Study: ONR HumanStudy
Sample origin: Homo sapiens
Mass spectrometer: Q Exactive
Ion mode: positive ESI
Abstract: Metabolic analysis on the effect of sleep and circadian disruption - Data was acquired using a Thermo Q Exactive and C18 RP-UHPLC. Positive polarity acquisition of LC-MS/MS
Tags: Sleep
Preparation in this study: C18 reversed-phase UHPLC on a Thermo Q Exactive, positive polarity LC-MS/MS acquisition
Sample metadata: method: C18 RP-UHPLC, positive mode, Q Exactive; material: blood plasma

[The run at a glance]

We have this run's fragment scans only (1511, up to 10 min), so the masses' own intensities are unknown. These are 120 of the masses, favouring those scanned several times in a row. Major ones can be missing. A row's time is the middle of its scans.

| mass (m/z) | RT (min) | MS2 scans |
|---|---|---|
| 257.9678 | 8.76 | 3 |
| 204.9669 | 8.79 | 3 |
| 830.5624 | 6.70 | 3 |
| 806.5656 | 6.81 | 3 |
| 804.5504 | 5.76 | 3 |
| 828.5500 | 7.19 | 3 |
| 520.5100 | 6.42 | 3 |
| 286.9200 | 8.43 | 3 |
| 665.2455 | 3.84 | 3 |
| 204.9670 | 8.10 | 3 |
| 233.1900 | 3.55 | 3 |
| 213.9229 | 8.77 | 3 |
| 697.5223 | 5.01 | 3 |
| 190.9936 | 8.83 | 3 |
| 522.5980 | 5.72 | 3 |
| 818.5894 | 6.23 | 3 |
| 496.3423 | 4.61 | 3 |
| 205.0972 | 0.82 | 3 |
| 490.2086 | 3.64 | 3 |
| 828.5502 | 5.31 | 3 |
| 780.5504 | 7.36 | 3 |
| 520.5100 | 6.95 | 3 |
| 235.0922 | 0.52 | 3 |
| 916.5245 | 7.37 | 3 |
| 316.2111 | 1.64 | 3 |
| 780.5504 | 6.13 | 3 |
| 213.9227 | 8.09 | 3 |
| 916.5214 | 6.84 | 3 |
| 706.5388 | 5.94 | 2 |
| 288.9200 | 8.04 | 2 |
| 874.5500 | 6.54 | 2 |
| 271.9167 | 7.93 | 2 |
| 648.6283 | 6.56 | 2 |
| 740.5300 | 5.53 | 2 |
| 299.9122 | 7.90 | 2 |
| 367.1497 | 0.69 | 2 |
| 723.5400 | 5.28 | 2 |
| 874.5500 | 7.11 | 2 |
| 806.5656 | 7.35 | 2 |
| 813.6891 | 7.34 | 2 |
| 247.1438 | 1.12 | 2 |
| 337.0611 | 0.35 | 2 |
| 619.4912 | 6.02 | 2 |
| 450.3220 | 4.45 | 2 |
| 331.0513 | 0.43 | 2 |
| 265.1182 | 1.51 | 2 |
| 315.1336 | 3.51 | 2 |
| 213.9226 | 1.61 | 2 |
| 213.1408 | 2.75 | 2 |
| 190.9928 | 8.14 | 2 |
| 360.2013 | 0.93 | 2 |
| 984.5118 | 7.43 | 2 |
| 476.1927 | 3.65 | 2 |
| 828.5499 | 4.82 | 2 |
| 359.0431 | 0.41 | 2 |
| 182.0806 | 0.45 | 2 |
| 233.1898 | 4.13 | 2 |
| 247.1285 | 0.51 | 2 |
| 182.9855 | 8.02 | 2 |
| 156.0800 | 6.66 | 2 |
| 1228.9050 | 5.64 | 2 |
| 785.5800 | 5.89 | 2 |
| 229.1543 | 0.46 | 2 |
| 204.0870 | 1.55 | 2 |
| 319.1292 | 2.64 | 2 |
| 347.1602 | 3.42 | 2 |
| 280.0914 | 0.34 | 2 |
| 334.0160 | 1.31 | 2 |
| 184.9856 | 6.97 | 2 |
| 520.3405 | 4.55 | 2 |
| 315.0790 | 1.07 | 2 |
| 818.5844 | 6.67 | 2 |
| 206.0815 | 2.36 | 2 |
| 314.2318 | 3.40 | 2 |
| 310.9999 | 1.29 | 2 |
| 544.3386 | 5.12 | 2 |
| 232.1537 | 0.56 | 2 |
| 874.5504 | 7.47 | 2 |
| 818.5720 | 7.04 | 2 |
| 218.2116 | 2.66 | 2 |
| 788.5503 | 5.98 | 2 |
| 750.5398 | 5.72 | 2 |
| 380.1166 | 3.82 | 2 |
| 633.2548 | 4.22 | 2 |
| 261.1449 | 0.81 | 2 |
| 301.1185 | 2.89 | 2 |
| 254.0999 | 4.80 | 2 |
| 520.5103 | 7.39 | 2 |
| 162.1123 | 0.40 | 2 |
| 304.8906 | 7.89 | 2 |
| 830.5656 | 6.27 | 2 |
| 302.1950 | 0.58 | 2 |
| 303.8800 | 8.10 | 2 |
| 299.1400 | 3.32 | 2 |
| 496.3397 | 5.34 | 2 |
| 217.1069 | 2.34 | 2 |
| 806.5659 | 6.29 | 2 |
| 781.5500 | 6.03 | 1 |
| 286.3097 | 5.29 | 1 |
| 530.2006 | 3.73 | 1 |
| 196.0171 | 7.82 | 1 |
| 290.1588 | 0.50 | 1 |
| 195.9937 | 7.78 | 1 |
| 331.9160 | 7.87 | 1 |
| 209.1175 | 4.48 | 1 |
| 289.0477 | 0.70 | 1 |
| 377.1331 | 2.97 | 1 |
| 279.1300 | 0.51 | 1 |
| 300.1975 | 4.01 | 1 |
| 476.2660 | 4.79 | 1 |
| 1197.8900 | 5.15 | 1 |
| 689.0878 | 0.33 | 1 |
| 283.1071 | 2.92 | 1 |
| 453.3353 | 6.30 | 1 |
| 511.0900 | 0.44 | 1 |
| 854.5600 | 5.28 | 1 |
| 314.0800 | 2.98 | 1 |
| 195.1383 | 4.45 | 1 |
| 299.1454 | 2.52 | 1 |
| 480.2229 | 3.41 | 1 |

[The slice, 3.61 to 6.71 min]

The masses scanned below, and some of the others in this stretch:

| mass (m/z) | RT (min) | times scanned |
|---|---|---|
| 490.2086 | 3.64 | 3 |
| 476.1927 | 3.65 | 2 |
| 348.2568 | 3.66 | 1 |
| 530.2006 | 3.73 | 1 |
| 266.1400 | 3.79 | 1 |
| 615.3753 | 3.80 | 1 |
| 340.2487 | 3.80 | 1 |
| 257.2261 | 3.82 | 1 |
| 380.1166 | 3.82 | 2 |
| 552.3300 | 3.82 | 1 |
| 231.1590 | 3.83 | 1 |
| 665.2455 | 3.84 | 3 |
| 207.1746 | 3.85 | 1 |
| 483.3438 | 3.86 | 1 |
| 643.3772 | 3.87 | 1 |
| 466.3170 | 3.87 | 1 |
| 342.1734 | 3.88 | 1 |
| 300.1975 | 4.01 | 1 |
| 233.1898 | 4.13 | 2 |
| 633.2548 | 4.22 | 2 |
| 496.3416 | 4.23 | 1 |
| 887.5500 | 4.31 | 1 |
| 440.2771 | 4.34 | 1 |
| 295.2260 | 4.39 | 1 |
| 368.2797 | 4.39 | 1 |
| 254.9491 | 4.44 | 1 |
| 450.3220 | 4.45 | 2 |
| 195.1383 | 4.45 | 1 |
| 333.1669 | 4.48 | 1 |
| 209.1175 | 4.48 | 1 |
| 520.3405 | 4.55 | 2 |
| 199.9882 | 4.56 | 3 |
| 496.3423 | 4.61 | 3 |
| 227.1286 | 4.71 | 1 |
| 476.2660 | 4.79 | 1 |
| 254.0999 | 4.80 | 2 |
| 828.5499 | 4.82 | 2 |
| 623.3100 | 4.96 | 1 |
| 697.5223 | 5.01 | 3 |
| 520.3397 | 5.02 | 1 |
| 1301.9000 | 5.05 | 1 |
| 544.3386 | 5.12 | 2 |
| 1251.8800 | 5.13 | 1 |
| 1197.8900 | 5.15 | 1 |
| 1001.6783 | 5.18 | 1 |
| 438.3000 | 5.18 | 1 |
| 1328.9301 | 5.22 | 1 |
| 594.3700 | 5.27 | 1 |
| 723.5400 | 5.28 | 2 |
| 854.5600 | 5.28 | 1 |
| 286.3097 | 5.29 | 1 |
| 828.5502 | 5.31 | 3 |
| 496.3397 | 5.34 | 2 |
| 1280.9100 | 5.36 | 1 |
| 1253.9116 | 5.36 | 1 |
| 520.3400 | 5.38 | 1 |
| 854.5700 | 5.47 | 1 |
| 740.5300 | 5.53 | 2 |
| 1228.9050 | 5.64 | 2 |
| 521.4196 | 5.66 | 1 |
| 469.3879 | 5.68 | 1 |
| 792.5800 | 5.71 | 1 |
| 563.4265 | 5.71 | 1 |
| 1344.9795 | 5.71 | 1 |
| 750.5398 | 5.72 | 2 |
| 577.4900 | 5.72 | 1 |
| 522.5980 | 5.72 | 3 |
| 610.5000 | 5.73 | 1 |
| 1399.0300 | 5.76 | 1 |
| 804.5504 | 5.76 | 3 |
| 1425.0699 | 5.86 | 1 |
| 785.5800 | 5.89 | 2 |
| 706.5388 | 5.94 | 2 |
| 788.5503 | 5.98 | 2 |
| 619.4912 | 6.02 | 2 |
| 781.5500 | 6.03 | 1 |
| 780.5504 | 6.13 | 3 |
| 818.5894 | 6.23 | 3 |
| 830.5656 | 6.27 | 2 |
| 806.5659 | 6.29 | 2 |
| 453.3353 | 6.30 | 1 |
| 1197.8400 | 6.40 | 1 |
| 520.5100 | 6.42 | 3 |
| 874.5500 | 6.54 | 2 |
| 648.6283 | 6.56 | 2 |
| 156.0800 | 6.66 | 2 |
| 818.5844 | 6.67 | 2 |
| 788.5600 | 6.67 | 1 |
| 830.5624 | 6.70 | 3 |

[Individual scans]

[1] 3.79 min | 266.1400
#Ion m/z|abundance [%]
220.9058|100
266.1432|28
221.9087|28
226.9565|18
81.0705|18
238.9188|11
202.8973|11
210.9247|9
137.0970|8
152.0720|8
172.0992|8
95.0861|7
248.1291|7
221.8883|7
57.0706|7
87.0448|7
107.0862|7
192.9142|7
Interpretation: Fragments with one fitting formula: 107.0862 C8H11+, 95.0861 C7H11+, 87.0448 C4H7O2+, 81.0705 C6H9+, 57.0706 C4H9+.

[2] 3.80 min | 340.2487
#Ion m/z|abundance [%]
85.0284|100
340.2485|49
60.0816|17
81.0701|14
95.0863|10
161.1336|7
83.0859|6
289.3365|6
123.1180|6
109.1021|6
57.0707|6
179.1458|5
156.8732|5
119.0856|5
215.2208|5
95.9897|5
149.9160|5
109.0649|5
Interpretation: Probably CAR 12:2, C19H33NO4, as [M+H]+.
Peak assignments:
  m/z 57.0707 C4H9+
  m/z 60.0816 C3H10N+
  m/z 81.0701 C6H9+
  m/z 83.0859 C6H11+
  m/z 85.0284 C4H5O2+
  m/z 95.0863 C7H11+
  m/z 109.0649 C7H9O+
  m/z 109.1021 C8H13+
  m/z 119.0856 C9H11+
  m/z 340.2485 precursor

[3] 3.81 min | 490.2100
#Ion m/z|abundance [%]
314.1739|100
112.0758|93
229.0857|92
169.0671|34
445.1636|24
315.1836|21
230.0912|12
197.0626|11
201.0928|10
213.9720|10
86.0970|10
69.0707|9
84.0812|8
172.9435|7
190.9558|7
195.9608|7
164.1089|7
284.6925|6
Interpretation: Likely formula C25H31NO9 ([M+H]+, ion C25H32NO9+). Likely class: Organooxygen compounds.
Structure candidates for C25H31NO9 [M+H]+, most likely first:
  COc1cc(C=CC=CC=CC(=O)N2CCCCC2)ccc1OC1OC(C(=O)O)C(O)C(O)C1O (in silico), p=0.15
  none of these, p=0.85
Peak assignments:
  m/z 69.0707 C5H9+
  m/z 84.0812 C5H10N+
  m/z 86.0970 C5H12N+
  m/z 112.0758 C6H10NO+
  m/z 229.0857 C14H13O3+
  m/z 314.1739 C19H24NO3+
  m/z 315.1836 C19H25NO3+•

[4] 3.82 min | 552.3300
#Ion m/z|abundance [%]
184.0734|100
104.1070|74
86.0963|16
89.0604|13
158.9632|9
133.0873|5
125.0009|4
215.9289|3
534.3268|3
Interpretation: Tentatively the lipid LPC 18:2;O2 (C26H50NO9P, [M+H]+).
Peak assignments:
  m/z 86.0963 C5H12N+
  m/z 89.0604 C4H9O2+
  m/z 104.1070 C5H14NO+
  m/z 184.0734 C5H15NO4P+

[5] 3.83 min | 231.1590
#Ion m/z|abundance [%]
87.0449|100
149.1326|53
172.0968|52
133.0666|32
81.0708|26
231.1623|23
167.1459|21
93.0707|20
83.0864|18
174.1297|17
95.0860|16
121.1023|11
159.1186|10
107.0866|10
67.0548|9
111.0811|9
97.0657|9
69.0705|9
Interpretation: Likely Dodecanedioic acid, O=C(O)CCCCCCCCCCC(=O)O or a close isomer (C12H22O4, [M+H]+). Likely class: Fatty Acyls. This scan alone may not settle the call.
Peak assignments:
  m/z 67.0548 C5H7+
  m/z 69.0705 C5H9+
  m/z 81.0708 C6H9+
  m/z 83.0864 C6H11+
  m/z 87.0449 C4H7O2+
  m/z 93.0707 C7H9+
  m/z 95.0860 C7H11+
  m/z 97.0657 C6H9O+
  m/z 111.0811 C7H11O+
  m/z 149.1326 C11H17+

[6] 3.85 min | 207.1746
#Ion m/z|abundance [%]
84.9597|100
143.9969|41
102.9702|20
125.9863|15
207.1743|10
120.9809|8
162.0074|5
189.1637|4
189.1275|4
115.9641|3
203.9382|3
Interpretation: Ion formula probably C14H23O+. Possibly formed in the source. Much of the strong signal is not assigned to this ion.

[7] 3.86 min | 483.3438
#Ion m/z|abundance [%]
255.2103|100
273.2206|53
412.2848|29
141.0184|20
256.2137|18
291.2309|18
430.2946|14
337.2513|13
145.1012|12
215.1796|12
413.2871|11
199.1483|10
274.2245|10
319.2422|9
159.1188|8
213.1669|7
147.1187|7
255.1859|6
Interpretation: Ion formula probably C26H47N2O6+.
Peak assignments:
  m/z 141.0184 C6H5O4+
  m/z 145.1012 C11H13+
  m/z 199.1483 C15H19+
  m/z 215.1796 C16H23+
  m/z 255.1859 C17H23N2+
  m/z 255.2103 C19H27+
  m/z 273.2206 C19H29O+
  m/z 291.2309 C19H31O2+
  m/z 319.2422 C24H31+
  m/z 337.2513 C24H33O+
  m/z 412.2848 C26H38NO3+
  m/z 430.2946 C26H40NO4+

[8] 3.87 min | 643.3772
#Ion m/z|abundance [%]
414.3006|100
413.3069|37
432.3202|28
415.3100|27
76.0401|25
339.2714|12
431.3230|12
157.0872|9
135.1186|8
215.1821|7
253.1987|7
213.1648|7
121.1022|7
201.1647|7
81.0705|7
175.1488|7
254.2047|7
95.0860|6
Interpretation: Ion formula probably C32H55N2O11+. Another ion of the same compound would help confirm this.
Peak assignments:
  m/z 76.0401 C2H6NO2+
  m/z 81.0705 C6H9+
  m/z 95.0860 C7H11+
  m/z 175.1488 C13H19+
  m/z 201.1647 C15H21+
  m/z 213.1648 C16H21+
  m/z 414.3006 C26H40NO3+
  m/z 415.3100 C29H39N2+

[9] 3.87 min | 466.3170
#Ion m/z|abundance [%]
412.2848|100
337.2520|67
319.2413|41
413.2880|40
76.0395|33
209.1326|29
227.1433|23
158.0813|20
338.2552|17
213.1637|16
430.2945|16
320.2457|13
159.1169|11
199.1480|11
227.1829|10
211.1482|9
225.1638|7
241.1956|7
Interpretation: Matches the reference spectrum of glycocholic acid. Formula C26H43NO6, ion [M+H]+, structure CC(CCC(=O)NCC(=O)O)C1CCC2C3C(O)CC4CC(O)CCC4(C)C3CC(O)C12C. Class: Steroids and steroid derivatives.
Peak assignments:
  m/z 76.0395 C2H6NO2+
  m/z 158.0813 C7H12NO3+
  m/z 159.1169 C12H15+
  m/z 199.1480 C15H19+
  m/z 209.1326 C16H17+
  m/z 211.1482 C16H19+
  m/z 213.1637 C16H21+
  m/z 225.1638 C17H21+
  m/z 227.1433 C16H19O+
  m/z 241.1956 C18H25+
  m/z 319.2413 C24H31+
  m/z 337.2520 C24H33O+
  m/z 412.2848 C26H38NO3+
  m/z 430.2945 C26H40NO4+

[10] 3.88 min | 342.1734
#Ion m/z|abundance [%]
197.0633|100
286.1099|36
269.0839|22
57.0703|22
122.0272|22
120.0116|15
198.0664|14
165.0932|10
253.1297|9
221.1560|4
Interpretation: Likely formula C17H27NO4S ([M+H]+, ion C17H28NO4S+). Likely class: Carboxylic acids and derivatives.
Structure candidates for C17H27NO4S [M+H]+, most likely first:
  CC(C)(C)c1cc(C(C)(C)C)c(SCC(N)C(=O)O)c(O)c1O, p=0.09
  CC(C)(C)c1cc(O)c(C(C)(C)C)c(SCC(N)C(=O)O)c1O (in silico), p=0.03
  none of these, p=0.88
Peak assignments:
  m/z 57.0703 C4H9+
  m/z 120.0116 C3H6NO2S+
  m/z 122.0272 C3H8NO2S+
  m/z 197.0633 C10H13O2S+
  m/z 269.0839 C13H17O4S+
  m/z 286.1099 C13H20NO4S+

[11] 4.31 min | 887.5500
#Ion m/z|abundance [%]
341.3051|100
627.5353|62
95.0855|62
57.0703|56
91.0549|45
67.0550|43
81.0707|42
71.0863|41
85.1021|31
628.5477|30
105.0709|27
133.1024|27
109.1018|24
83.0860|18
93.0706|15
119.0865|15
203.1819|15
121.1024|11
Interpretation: Fragments with one fitting formula: 109.1018 C8H13+, 95.0855 C7H11+, 93.0706 C7H9+, 91.0549 C7H7+, 83.0860 C6H11+, 71.0863 C5H11+, 57.0703 C4H9+. Commonly read as 91.0549 (benzyl or tropylium), though other structures fit.

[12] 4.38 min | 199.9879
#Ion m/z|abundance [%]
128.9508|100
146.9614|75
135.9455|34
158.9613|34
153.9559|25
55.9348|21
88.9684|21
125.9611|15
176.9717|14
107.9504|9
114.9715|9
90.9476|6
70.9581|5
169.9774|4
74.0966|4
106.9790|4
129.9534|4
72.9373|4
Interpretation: Reads as inorganic or metal-containing ion.

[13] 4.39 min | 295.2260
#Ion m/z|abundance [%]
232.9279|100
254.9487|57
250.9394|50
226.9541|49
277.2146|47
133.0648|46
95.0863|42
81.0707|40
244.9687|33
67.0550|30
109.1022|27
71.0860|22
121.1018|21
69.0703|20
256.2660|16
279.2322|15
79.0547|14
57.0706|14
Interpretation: Neutral losses: H2O to 277.2146. Fragments with one fitting formula: 121.1018 C9H13+, 95.0863 C7H11+, 81.0707 C6H9+, 79.0547 C6H7+, 71.0860 C5H11+, 69.0703 C5H9+, 67.0550 C5H7+, 57.0706 C4H9+.

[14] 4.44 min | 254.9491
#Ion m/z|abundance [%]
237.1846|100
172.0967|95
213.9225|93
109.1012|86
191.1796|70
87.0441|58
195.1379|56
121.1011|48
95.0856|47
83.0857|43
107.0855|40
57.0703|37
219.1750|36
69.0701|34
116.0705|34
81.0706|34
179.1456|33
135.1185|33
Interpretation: Reads as inorganic or metal-containing ion. This scan alone may not settle the call.

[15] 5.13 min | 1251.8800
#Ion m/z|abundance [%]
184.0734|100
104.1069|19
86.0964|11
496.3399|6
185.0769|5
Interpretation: Fragments with one fitting formula: 104.1069 C5H14NO+, 86.0964 C5H12N+. Commonly read as 104.1069 (choline), though other structures fit.

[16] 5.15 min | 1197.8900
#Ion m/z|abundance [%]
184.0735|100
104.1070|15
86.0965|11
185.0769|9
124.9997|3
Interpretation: Fragments with one fitting formula: 104.1070 C5H14NO+, 86.0965 C5H12N+.

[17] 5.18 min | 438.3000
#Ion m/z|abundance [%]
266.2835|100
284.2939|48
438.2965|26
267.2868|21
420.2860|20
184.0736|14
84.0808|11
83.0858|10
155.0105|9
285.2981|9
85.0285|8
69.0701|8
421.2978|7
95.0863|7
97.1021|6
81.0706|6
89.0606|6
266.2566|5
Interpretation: Tentative: LPE O-16:1 (C21H44NO6P, [M+H]+). Class: ether lysophosphatidylethanolamine.
Peak assignments:
  m/z 81.0706 C6H9+
  m/z 83.0858 C6H11+
  m/z 84.0808 C5H10N+
  m/z 95.0863 C7H11+
  m/z 97.1021 C7H13+
  m/z 155.0105 C3H8O5P+
  m/z 266.2835 C18H36N+
  m/z 284.2939 C18H38NO+
  m/z 438.2965 precursor

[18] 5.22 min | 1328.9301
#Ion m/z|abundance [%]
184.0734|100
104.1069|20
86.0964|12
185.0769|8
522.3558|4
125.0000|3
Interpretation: Fragments with one fitting formula: 104.1069 C5H14NO+, 86.0964 C5H12N+. Commonly read as 104.1069 (choline), though other structures fit.

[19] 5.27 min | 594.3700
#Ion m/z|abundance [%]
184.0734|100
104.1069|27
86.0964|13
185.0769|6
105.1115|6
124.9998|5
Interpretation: Fragments with one fitting formula: 104.1069 C5H14NO+, 86.0964 C5H12N+. Commonly read as 104.1069 (choline), though other structures fit.

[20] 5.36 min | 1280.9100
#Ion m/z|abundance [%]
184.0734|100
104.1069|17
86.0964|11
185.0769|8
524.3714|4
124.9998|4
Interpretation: Fragments with one fitting formula: 104.1069 C5H14NO+, 86.0964 C5H12N+. Commonly read as 104.1069 (choline), though other structures fit.

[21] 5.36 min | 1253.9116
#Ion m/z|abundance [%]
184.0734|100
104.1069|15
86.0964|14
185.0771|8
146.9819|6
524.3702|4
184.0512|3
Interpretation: Fragments with one fitting formula: 104.1069 C5H14NO+, 86.0964 C5H12N+. Commonly read as 104.1069 (choline), though other structures fit.

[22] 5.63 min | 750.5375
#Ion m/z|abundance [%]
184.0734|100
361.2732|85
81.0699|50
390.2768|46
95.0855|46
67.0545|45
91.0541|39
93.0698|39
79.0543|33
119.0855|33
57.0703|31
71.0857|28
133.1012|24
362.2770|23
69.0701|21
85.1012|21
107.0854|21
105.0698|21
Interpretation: Ion formula probably C41H78NNaO7P+. Another ion of the same compound would help confirm this.
Peak assignments:
  m/z 57.0703 C4H9+
  m/z 67.0545 C5H7+
  m/z 69.0701 C5H9+
  m/z 71.0857 C5H11+
  m/z 79.0543 C6H7+
  m/z 81.0699 C6H9+
  m/z 85.1012 C6H13+
  m/z 91.0541 C7H7+
  m/z 93.0698 C7H9+
  m/z 95.0855 C7H11+
  m/z 105.0698 C8H9+
  m/z 107.0854 C8H11+
  m/z 119.0855 C9H11+
  m/z 133.1012 C10H13+
  m/z 361.2732 C23H37O3+

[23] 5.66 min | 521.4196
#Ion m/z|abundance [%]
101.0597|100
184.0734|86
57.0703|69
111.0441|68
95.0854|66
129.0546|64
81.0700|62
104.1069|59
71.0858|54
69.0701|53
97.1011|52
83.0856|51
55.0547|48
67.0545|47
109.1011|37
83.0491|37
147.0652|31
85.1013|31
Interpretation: Fragments with one fitting formula: 129.0546 C6H9O3+, 111.0441 C6H7O2+, 109.1011 C8H13+, 104.1069 C5H14NO+, 101.0597 C5H9O2+, 97.1011 C7H13+, 95.0854 C7H11+, 85.1013 C6H13+, 83.0856 C6H11+, 83.0491 C5H7O+, 81.0700 C6H9+, 71.0858 C5H11+, 69.0701 C5H9+, 67.0545 C5H7+, 57.0703 C4H9+, 55.0547 C4H7+. Commonly read as 104.1069 (choline), though other structures fit.

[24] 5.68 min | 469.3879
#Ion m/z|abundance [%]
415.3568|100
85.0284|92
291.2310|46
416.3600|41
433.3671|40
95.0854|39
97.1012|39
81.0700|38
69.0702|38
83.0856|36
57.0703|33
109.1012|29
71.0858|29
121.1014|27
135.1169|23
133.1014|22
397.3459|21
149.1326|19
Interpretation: Ion formula probably C28H53O5+. Another ion of the same compound would help confirm this.
Peak assignments:
  m/z 57.0703 C4H9+
  m/z 69.0702 C5H9+
  m/z 71.0858 C5H11+
  m/z 81.0700 C6H9+
  m/z 83.0856 C6H11+
  m/z 85.0284 C4H5O2+
  m/z 95.0854 C7H11+
  m/z 97.1012 C7H13+
  m/z 109.1012 C8H13+
  m/z 121.1014 C9H13+
  m/z 133.1014 C10H13+
  m/z 135.1169 C10H15+
  m/z 149.1326 C11H17+
  m/z 397.3459 C28H45O+
  m/z 415.3568 C28H47O2+
  m/z 433.3671 C28H49O3+

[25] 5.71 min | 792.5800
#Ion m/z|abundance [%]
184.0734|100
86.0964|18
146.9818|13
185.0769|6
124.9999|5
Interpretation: Tentatively the lipid PC O-38:7 (C46H80NO7P, [M+H]+). The selected precursor is its M+2 isotope peak.

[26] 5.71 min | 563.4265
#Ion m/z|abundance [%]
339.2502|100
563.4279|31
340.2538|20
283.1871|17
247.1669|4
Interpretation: Ion formula probably C32H60NaO6+.
Peak assignments:
  m/z 247.1669 C14H24NaO2+
  m/z 283.1871 C14H28NaO4+
  m/z 339.2502 C18H36NaO4+
  m/z 563.4279 precursor

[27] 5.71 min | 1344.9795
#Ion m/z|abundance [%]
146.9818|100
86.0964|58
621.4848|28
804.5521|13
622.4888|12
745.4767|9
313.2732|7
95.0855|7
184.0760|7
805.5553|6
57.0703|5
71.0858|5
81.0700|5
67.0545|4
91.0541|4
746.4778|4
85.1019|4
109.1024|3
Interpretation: Fragments with one fitting formula: 95.0855 C7H11+, 86.0964 C5H12N+, 71.0858 C5H11+, 57.0703 C4H9+.

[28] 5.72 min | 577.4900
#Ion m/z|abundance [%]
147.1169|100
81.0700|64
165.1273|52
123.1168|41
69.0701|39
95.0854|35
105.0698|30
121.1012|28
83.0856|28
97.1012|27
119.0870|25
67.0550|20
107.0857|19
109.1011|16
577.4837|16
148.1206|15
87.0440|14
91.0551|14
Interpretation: Fragments with one fitting formula: 147.1169 C11H15+, 123.1168 C9H15+, 121.1012 C9H13+, 109.1011 C8H13+, 107.0857 C8H11+, 105.0698 C8H9+, 97.1012 C7H13+, 95.0854 C7H11+, 87.0440 C4H7O2+, 83.0856 C6H11+, 81.0700 C6H9+, 69.0701 C5H9+, 67.0550 C5H7+.

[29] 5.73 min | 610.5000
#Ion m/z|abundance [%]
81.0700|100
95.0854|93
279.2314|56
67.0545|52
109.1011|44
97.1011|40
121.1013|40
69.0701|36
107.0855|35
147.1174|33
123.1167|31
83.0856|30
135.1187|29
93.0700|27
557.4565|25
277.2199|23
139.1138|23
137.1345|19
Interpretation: Tentatively the lipid FA 36:4;O4 (C36H64O6, [M+NH4]+).
Peak assignments:
  m/z 67.0545 C5H7+
  m/z 69.0701 C5H9+
  m/z 81.0700 C6H9+
  m/z 83.0856 C6H11+
  m/z 93.0700 C7H9+
  m/z 95.0854 C7H11+
  m/z 97.1011 C7H13+
  m/z 107.0855 C8H11+
  m/z 109.1011 C8H13+
  m/z 121.1013 C9H13+
  m/z 123.1167 C9H15+
  m/z 147.1174 C11H15+
  m/z 279.2314 C18H31O2+
  m/z 557.4565 C36H61O4+

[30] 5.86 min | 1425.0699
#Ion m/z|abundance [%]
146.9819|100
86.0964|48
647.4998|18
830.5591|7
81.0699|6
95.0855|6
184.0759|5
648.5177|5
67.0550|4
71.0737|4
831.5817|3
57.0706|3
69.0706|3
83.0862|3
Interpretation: Fragments with one fitting formula: 95.0855 C7H11+, 86.0964 C5H12N+, 81.0699 C6H9+.

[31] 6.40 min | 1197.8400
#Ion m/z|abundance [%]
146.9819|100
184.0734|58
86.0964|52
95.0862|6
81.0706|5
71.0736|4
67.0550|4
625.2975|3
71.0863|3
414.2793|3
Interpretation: Fragments with one fitting formula: 95.0862 C7H11+, 86.0964 C5H12N+.

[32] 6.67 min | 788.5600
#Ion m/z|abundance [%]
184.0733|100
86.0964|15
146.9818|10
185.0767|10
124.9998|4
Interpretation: Ion formula probably C44H80NNaO7P+. Likely class: Glycerophospholipids.
Peak assignments:
  m/z 86.0964 C5H12N+
  m/z 146.9818 C2H5NaO4P+

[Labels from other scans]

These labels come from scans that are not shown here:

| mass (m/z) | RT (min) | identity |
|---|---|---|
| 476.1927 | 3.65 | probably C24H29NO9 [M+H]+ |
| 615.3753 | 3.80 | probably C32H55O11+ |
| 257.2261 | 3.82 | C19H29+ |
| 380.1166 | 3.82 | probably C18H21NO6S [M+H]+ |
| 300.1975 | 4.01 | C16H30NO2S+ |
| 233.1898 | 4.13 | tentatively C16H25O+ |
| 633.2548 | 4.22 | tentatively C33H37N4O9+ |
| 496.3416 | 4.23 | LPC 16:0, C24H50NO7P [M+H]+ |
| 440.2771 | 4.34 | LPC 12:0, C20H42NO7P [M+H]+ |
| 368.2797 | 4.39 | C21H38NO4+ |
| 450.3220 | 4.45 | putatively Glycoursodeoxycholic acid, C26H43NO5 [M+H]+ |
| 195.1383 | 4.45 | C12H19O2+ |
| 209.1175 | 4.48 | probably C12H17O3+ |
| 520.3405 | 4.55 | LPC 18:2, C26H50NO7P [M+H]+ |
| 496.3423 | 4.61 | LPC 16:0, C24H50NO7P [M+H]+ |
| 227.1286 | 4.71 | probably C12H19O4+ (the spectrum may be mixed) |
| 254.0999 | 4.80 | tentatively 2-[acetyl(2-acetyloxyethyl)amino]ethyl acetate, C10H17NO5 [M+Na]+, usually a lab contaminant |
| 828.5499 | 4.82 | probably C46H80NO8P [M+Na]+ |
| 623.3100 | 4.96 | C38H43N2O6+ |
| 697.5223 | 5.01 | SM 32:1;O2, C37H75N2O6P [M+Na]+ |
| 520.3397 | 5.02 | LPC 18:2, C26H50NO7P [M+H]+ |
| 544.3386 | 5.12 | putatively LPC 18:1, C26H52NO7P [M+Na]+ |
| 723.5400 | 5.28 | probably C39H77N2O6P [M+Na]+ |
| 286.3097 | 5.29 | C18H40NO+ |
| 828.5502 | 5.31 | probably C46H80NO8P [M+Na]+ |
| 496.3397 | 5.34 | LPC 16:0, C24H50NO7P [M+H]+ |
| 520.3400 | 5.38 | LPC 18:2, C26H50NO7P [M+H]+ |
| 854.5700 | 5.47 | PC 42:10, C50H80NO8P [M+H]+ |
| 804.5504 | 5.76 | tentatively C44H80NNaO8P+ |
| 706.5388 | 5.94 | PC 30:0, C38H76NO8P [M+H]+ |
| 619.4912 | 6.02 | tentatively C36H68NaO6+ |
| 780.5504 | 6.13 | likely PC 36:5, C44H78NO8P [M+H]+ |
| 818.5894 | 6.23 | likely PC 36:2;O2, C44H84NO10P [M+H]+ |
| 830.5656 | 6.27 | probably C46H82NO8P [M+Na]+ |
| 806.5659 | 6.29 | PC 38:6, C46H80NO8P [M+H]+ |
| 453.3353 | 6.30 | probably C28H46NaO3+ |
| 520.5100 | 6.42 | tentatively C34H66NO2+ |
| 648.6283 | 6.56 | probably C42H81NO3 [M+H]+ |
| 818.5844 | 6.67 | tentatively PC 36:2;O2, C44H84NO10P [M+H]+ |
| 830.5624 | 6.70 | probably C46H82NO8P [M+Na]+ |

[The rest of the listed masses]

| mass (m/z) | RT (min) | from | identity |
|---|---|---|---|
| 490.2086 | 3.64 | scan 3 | probably C25H31NO9 [M+H]+ |
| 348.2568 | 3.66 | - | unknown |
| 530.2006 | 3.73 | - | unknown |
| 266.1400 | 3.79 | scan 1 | unknown |
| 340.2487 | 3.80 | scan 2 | likely CAR 12:2, C19H33NO4 [M+H]+ |
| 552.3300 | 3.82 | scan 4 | tentatively LPC 18:2;O2, C26H50NO9P [M+H]+ |
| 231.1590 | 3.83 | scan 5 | likely Dodecanedioic acid or an isomer, C12H22O4 [M+H]+ |
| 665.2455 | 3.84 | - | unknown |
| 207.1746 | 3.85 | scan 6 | tentatively C14H23O+ (the spectrum may be mixed) |
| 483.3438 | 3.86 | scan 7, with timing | probably [M+NH4]+ of the molecule that gives 466.3170 (putatively glycocholic acid) |
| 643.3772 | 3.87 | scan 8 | tentatively C32H55N2O11+ |
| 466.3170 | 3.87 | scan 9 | putatively glycocholic acid, C26H43NO6 [M+H]+ |
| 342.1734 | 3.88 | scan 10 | probably C17H27NO4S [M+H]+ |
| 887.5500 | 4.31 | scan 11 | unknown |
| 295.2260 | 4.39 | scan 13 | unknown |
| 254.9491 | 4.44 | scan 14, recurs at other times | probably an inorganic or metal-containing ion (perhaps background, or a peak's tail) |
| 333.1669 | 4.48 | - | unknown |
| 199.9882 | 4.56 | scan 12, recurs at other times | probably an inorganic or metal-containing ion (perhaps background, or a peak's tail) |
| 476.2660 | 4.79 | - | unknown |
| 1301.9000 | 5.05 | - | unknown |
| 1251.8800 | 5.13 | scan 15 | unknown |
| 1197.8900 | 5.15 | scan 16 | unknown |
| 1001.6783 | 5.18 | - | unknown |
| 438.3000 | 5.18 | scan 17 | tentatively LPE O-16:1 or an isomer, C21H44NO6P [M+H]+ |
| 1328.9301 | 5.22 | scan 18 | unknown |
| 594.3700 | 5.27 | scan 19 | unknown |
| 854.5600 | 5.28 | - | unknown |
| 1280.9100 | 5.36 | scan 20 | unknown |
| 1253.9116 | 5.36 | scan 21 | unknown |
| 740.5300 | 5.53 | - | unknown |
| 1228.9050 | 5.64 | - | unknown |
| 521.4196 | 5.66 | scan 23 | unknown |
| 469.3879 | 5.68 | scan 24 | tentatively C28H53O5+ |
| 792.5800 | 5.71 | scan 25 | perhaps an isotope peak of C46H81NO7P+ |
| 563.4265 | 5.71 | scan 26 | tentatively C32H60NaO6+ |
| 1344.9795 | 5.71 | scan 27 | unknown |
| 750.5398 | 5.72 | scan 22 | tentatively C41H78NNaO7P+ |
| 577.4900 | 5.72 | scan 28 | unknown |
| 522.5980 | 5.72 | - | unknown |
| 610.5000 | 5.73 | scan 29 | tentatively FA 36:4;O4, C36H64O6 [M+NH4]+ |
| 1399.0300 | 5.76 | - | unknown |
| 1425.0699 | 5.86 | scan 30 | unknown |
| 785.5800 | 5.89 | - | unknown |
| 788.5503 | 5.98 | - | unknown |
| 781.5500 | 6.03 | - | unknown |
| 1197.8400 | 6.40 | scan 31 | unknown |
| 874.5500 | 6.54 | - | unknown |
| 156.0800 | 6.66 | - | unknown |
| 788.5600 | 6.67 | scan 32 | tentatively C44H80NNaO7P+ |

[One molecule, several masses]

- At 3.87 min, 2 masses probably come from one molecule, putatively glycocholic acid (C26H43NO6): 466.3170 [M+H]+ and 483.3438 [M+NH4]+.